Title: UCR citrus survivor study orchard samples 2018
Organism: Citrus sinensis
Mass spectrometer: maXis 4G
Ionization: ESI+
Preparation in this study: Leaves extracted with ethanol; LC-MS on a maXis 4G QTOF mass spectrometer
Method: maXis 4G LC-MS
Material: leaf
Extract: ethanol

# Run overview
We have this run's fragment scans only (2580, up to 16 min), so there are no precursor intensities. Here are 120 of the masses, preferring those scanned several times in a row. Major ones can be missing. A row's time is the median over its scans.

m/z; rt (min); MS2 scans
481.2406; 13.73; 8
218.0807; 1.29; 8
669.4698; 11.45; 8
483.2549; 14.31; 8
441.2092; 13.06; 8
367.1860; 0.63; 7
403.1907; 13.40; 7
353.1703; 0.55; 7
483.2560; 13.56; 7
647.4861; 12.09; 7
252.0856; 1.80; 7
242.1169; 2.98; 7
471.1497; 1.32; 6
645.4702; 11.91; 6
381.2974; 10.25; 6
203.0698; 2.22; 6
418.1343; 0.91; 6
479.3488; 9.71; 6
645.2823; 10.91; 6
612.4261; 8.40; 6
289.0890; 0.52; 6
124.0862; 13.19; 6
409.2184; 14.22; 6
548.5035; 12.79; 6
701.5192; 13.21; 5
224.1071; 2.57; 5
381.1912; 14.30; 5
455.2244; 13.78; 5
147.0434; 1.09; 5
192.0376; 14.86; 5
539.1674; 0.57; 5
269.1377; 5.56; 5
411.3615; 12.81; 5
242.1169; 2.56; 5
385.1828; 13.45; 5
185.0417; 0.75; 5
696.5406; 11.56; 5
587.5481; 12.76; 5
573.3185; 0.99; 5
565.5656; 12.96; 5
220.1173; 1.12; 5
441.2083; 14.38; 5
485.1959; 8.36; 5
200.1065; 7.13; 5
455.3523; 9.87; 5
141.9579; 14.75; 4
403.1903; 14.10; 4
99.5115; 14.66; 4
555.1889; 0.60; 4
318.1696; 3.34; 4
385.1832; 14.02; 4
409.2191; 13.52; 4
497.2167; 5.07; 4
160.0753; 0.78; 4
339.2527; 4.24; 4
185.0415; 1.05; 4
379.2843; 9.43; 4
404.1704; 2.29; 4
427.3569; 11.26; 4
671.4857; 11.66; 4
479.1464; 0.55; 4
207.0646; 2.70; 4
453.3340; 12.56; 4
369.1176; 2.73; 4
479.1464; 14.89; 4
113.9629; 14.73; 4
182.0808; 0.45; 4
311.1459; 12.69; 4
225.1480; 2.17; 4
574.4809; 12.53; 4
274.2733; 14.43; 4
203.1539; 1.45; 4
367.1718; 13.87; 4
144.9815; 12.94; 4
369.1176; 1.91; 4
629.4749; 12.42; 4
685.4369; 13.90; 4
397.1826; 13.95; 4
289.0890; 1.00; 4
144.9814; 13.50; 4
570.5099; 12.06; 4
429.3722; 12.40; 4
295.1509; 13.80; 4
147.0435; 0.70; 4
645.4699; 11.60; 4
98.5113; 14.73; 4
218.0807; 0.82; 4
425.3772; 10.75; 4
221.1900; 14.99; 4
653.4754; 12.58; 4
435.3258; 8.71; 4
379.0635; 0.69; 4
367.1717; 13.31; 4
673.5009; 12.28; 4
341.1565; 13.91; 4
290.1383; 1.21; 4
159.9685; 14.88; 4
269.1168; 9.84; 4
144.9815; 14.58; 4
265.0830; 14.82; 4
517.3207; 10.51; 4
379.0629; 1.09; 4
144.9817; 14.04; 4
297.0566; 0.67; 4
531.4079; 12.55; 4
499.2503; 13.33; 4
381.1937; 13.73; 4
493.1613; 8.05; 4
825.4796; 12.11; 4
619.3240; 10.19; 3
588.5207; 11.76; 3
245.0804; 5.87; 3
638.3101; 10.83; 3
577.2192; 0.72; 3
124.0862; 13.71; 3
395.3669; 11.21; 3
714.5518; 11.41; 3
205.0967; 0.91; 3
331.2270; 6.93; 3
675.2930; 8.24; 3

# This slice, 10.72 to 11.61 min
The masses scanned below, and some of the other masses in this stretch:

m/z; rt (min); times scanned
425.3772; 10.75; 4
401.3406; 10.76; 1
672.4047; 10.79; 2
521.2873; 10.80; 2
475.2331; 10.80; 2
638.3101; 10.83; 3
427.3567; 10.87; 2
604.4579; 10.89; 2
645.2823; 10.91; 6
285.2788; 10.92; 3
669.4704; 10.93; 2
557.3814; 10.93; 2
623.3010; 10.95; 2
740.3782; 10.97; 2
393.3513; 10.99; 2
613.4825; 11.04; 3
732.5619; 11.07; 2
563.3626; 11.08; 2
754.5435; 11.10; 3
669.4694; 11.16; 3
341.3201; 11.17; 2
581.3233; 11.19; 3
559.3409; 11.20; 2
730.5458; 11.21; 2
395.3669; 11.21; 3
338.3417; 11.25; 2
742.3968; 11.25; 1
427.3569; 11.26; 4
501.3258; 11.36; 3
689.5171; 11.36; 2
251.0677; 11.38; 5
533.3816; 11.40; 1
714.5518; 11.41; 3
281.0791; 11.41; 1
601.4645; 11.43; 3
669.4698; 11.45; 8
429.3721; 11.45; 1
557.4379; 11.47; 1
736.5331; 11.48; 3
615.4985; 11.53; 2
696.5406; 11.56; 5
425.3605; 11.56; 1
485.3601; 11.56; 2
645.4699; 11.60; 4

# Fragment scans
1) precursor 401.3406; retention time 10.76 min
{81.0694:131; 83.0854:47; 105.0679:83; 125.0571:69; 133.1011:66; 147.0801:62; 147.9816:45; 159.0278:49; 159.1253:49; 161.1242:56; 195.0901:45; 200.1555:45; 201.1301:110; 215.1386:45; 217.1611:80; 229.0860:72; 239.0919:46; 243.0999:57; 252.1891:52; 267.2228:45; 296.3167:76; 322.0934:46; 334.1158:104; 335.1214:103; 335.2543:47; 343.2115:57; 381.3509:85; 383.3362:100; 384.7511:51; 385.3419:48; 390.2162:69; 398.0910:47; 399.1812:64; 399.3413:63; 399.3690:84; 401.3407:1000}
Ion formula C27H45O2+; adduct and structure open.

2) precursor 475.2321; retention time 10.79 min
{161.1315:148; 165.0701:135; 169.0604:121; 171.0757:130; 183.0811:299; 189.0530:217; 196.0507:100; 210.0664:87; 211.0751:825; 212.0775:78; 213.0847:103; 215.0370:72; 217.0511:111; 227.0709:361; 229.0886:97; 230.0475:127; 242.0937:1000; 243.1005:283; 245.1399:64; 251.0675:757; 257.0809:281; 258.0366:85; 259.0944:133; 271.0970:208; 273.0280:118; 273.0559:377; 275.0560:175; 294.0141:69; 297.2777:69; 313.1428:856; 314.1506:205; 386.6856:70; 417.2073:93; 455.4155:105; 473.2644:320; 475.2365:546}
Low-mass fragments fit 171.0757 C7H11N2O3+, 161.1315 C12H17+.

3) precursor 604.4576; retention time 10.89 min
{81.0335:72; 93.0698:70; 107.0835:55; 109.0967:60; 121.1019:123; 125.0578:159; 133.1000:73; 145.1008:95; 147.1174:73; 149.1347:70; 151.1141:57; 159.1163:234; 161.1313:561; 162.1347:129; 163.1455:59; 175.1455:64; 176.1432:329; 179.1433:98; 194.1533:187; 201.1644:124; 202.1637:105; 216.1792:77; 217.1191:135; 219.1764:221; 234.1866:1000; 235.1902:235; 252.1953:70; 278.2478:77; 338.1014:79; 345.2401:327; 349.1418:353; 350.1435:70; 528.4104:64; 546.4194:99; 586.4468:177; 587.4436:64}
Mass differences fit H2O to 586.4468. Low-mass fragments fit 161.1313 C12H17+, 159.1163 C12H15+, 145.1008 C11H13+, 133.1000 C10H13+, 93.0698 C7H9+, 81.0335 C5H5O+.

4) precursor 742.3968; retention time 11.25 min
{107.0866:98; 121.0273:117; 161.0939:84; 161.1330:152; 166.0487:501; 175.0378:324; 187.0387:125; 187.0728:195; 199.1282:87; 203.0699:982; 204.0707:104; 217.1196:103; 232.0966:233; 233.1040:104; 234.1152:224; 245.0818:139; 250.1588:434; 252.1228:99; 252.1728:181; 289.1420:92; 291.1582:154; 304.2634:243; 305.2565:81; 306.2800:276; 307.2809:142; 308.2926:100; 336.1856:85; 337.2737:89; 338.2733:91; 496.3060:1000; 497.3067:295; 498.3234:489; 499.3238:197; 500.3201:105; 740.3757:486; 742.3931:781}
No confident match or formula.

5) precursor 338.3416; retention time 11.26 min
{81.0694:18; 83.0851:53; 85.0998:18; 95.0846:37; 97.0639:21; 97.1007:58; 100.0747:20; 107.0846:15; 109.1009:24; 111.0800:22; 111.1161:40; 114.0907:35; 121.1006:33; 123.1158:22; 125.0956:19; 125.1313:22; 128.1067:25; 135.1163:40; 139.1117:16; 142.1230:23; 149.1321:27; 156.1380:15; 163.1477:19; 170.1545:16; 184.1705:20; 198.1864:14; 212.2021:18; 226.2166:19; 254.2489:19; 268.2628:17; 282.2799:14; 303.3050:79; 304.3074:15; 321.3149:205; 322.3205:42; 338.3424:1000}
[M+H]+ of FA 22:1 amide, C22H43NO; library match, given at the level the spectrum supports. Compound class: fatty acid amide.
Fragment ions:
- 338.3424 = C22H44NO+ (precursor)
- 321.3149 = C22H41O+
- 268.2628 = C17H34NO+
- 163.1477 = C12H19+
- 156.1380 = C9H18NO+
- 149.1321 = C11H17+
- 139.1117 = C9H15O+
- 135.1163 = C10H15+
- 128.1067 = C7H14NO+
- 125.1313 = C9H17+
- 125.0956 = C8H13O+
- 123.1158 = C9H15+
- 121.1006 = C9H13+
- 114.0907 = C6H12NO+
- 111.1161 = C8H15+
- 111.0800 = C7H11O+
- 109.1009 = C8H13+
- 107.0846 = C8H11+
- 100.0747 = C5H10NO+
- 97.1007 = C7H13+
- 97.0639 = C6H9O+
- 95.0846 = C7H11+
- 85.0998 = C6H13+
- 83.0851 = C6H11+
- 81.0694 = C6H9+

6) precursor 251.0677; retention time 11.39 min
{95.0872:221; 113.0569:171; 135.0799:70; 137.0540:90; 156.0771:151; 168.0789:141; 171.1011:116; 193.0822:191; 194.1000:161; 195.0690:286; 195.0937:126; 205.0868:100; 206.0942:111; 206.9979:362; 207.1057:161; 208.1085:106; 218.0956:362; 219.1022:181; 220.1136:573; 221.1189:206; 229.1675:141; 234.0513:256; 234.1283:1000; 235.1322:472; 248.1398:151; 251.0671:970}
Mass differences fit HPO3 to 171.1011. Low-mass fragments fit 171.1011 C9H15O3+.

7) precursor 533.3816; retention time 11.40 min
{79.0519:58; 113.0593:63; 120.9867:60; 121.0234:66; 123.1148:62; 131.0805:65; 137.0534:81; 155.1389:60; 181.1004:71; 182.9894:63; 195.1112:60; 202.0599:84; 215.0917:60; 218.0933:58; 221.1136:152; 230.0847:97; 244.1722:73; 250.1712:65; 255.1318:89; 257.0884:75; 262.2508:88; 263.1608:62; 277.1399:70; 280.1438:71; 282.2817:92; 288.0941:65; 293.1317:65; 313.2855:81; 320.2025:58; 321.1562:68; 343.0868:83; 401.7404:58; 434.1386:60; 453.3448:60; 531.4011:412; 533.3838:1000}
Low-mass fragments fit 131.0805 C5H11N2O2+, 113.0593 C6H9O2+.

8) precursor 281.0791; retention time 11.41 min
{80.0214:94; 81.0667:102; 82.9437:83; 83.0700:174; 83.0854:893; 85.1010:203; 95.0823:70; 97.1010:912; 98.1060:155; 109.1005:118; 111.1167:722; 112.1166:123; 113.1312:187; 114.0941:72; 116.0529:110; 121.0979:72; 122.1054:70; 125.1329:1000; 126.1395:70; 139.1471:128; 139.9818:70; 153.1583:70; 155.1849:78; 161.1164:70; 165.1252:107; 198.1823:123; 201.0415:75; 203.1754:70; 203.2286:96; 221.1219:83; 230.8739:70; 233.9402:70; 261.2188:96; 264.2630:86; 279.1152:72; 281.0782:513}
Low-mass fragments fit 161.1164 C8H17O3+, 113.1312 C8H17+, 111.1167 C8H15+, 109.1005 C8H13+, 97.1010 C7H13+, 85.1010 C6H13+, 83.0854 C6H11+.

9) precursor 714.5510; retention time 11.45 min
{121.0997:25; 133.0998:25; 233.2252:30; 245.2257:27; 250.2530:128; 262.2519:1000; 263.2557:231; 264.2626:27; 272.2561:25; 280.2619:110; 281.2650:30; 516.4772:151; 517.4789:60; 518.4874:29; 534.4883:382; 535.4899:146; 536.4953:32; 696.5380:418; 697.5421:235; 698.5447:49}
Tentatively the lipid HexCer 34:2;O3 (C40H75NO9, [M+H]+).
Fragment ions:
- 697.5421 = C40H75NO8+•
- 696.5380 = C40H74NO8+
- 516.4772 = C34H62NO2+
- 280.2619 = C18H34NO+
- 262.2519 = C18H32N+

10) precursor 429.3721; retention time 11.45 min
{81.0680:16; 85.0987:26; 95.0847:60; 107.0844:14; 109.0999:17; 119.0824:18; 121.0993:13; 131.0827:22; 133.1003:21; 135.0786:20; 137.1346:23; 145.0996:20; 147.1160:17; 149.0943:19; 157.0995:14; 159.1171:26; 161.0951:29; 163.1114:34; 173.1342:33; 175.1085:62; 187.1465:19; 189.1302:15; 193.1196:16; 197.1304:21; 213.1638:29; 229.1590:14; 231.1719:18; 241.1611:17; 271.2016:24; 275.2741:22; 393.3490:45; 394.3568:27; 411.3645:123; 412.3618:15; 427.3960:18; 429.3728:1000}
Ion formula C29H49O2+; adduct and structure open. This scan alone may not settle the call.

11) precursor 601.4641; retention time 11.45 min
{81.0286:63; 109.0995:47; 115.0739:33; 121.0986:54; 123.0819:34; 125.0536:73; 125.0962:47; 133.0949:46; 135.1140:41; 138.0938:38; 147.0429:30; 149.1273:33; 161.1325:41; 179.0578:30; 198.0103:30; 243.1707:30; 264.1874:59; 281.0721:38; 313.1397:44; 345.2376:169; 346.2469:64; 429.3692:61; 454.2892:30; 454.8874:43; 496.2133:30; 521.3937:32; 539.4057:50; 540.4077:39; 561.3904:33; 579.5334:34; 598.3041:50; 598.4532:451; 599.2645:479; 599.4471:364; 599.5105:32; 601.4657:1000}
Low-mass fragments fit 149.1273 C6H17N2O2+, 125.0962 C8H13O+.

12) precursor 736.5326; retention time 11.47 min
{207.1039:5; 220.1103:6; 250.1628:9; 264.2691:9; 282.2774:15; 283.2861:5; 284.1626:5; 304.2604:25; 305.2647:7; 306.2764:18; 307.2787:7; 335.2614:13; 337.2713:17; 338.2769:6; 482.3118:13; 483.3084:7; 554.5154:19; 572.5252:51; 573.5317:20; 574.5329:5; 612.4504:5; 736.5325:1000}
Elutes with scan 9, and together they fit one molecule, C40H75NO9, as [M+H]+ there and [M+Na]+ here. That would make the ion C40H75NNaO9+.

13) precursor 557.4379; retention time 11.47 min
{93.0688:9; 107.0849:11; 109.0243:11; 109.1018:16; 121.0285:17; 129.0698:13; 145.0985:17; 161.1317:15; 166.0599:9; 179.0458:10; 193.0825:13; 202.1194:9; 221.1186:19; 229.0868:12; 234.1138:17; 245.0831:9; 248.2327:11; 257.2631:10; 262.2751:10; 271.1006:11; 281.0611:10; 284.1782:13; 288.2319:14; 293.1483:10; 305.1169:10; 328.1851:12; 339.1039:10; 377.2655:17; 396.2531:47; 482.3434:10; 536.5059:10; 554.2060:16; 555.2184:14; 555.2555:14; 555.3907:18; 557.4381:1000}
Low-mass fragments fit 161.1317 C12H17+, 129.0698 C10H9+, 107.0849 C8H11+, 93.0688 C7H9+.

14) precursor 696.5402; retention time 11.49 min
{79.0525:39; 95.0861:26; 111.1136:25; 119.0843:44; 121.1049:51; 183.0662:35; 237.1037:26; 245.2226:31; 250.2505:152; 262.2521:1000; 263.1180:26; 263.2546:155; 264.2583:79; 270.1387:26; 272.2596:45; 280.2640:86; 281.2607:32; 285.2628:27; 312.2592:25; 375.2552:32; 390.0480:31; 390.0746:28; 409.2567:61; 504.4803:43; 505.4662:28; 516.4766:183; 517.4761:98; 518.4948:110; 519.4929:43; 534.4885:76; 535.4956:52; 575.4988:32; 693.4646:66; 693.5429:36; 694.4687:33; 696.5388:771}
Likely formula C40H73NO8 ([M+H]+, ion C40H74NO8+). Class: Sphingolipids. This scan alone may not settle the call.
Fragment ions:
- 696.5388 = C40H74NO8+ (precursor)
- 517.4761 = C38H61+
- 516.4766 = C34H62NO2+
- 409.2567 = C23H37O6+
- 262.2521 = C18H32N+
- 250.2505 = C17H32N+
- 119.0843 = C9H11+

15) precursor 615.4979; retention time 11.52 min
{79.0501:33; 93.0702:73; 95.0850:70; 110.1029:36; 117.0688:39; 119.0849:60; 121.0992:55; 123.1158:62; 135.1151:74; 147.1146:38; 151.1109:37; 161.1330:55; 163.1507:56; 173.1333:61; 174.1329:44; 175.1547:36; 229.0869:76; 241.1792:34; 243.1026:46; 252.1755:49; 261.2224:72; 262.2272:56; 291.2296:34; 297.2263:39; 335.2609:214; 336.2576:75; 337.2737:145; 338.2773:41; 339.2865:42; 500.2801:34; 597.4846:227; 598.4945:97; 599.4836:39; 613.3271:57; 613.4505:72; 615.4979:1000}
Likely formula C39H66O5 ([M+H]+, ion C39H67O5+).

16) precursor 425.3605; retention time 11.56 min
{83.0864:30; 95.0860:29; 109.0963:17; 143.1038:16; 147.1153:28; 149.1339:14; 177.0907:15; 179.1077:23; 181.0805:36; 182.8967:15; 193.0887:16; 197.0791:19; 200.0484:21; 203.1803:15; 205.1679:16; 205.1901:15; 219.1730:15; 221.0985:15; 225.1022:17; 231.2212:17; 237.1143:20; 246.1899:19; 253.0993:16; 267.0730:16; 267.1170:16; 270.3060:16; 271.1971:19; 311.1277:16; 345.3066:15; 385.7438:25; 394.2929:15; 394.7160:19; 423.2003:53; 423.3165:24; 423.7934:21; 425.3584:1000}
Ion formula probably C26H49O4+. This scan alone may not settle the call.

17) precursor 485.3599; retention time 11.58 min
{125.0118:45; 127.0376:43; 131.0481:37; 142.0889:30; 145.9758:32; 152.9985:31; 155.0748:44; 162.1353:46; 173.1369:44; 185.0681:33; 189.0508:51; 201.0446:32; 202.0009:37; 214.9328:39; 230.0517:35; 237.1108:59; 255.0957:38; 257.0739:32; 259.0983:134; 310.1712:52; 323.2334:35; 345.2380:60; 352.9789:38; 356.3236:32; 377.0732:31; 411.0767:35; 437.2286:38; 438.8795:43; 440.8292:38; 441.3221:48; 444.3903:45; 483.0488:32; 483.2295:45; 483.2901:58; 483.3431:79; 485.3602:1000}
Ion formula probably C29H50NaO4+. This ion alone may not settle the call.

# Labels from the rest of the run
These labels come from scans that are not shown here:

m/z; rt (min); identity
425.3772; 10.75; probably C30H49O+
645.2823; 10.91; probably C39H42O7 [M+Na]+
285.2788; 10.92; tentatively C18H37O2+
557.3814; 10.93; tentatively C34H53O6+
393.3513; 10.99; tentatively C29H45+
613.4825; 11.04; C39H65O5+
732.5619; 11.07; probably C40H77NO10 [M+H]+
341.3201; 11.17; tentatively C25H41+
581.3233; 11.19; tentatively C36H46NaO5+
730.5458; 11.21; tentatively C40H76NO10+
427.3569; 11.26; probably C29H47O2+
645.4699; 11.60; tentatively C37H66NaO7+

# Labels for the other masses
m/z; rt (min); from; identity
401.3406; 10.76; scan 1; probably C27H45O2+
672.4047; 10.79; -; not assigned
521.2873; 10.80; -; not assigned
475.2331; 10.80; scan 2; not assigned
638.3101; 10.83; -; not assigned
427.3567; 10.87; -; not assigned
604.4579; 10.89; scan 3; not assigned
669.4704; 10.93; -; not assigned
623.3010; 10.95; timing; probably [M+H]+ of the molecule that gives 645.2823 (C39H42O7)
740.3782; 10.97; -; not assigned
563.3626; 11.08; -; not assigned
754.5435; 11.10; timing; probably [M+Na]+ of the molecule that gives 732.5619 (C40H77NO10)
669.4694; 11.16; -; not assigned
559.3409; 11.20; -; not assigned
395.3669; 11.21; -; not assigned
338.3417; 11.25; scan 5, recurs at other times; putatively FA 22:1 amide, C22H43NO [M+H]+, usually a lab contaminant (perhaps background, or a peak's tail)
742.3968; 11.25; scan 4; not assigned
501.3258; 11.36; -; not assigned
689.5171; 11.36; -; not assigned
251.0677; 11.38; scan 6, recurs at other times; not assigned (perhaps background, or a peak's tail)
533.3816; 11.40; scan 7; not assigned
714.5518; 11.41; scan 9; tentatively HexCer 34:2;O3, C40H75NO9 [M+H]+
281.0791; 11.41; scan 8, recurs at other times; not assigned (perhaps background, or a peak's tail)
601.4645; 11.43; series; likely an ethoxylated polymer, one of a series with steps of C2H4O
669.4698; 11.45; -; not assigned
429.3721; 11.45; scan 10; probably C29H49O2+
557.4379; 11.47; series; likely an ethoxylated polymer, one of a series with steps of C2H4O
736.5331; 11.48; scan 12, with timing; probably [M+Na]+ of the molecule that gives 714.5518 (tentatively HexCer 34:2;O3)
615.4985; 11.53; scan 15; probably C39H66O5 [M+H]+
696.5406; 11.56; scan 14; probably C40H73NO8 [M+H]+
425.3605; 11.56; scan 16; tentatively C26H49O4+, in a PEG-type series, so probably a contaminant
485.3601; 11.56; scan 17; tentatively C29H50NaO4+

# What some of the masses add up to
- At 10.91 min, 2 masses probably come from one molecule, C39H42O7: 645.2823 [M+Na]+ and 623.3010 [M+H]+.
- At 11.07 min, 2 masses probably come from one molecule, C40H77NO10: 732.5619 [M+H]+ and 754.5435 [M+Na]+.
- At 11.41 min, 2 masses probably come from one molecule, tentatively HexCer 34:2;O3 (C40H75NO9): 714.5518 [M+H]+ and 736.5331 [M+Na]+.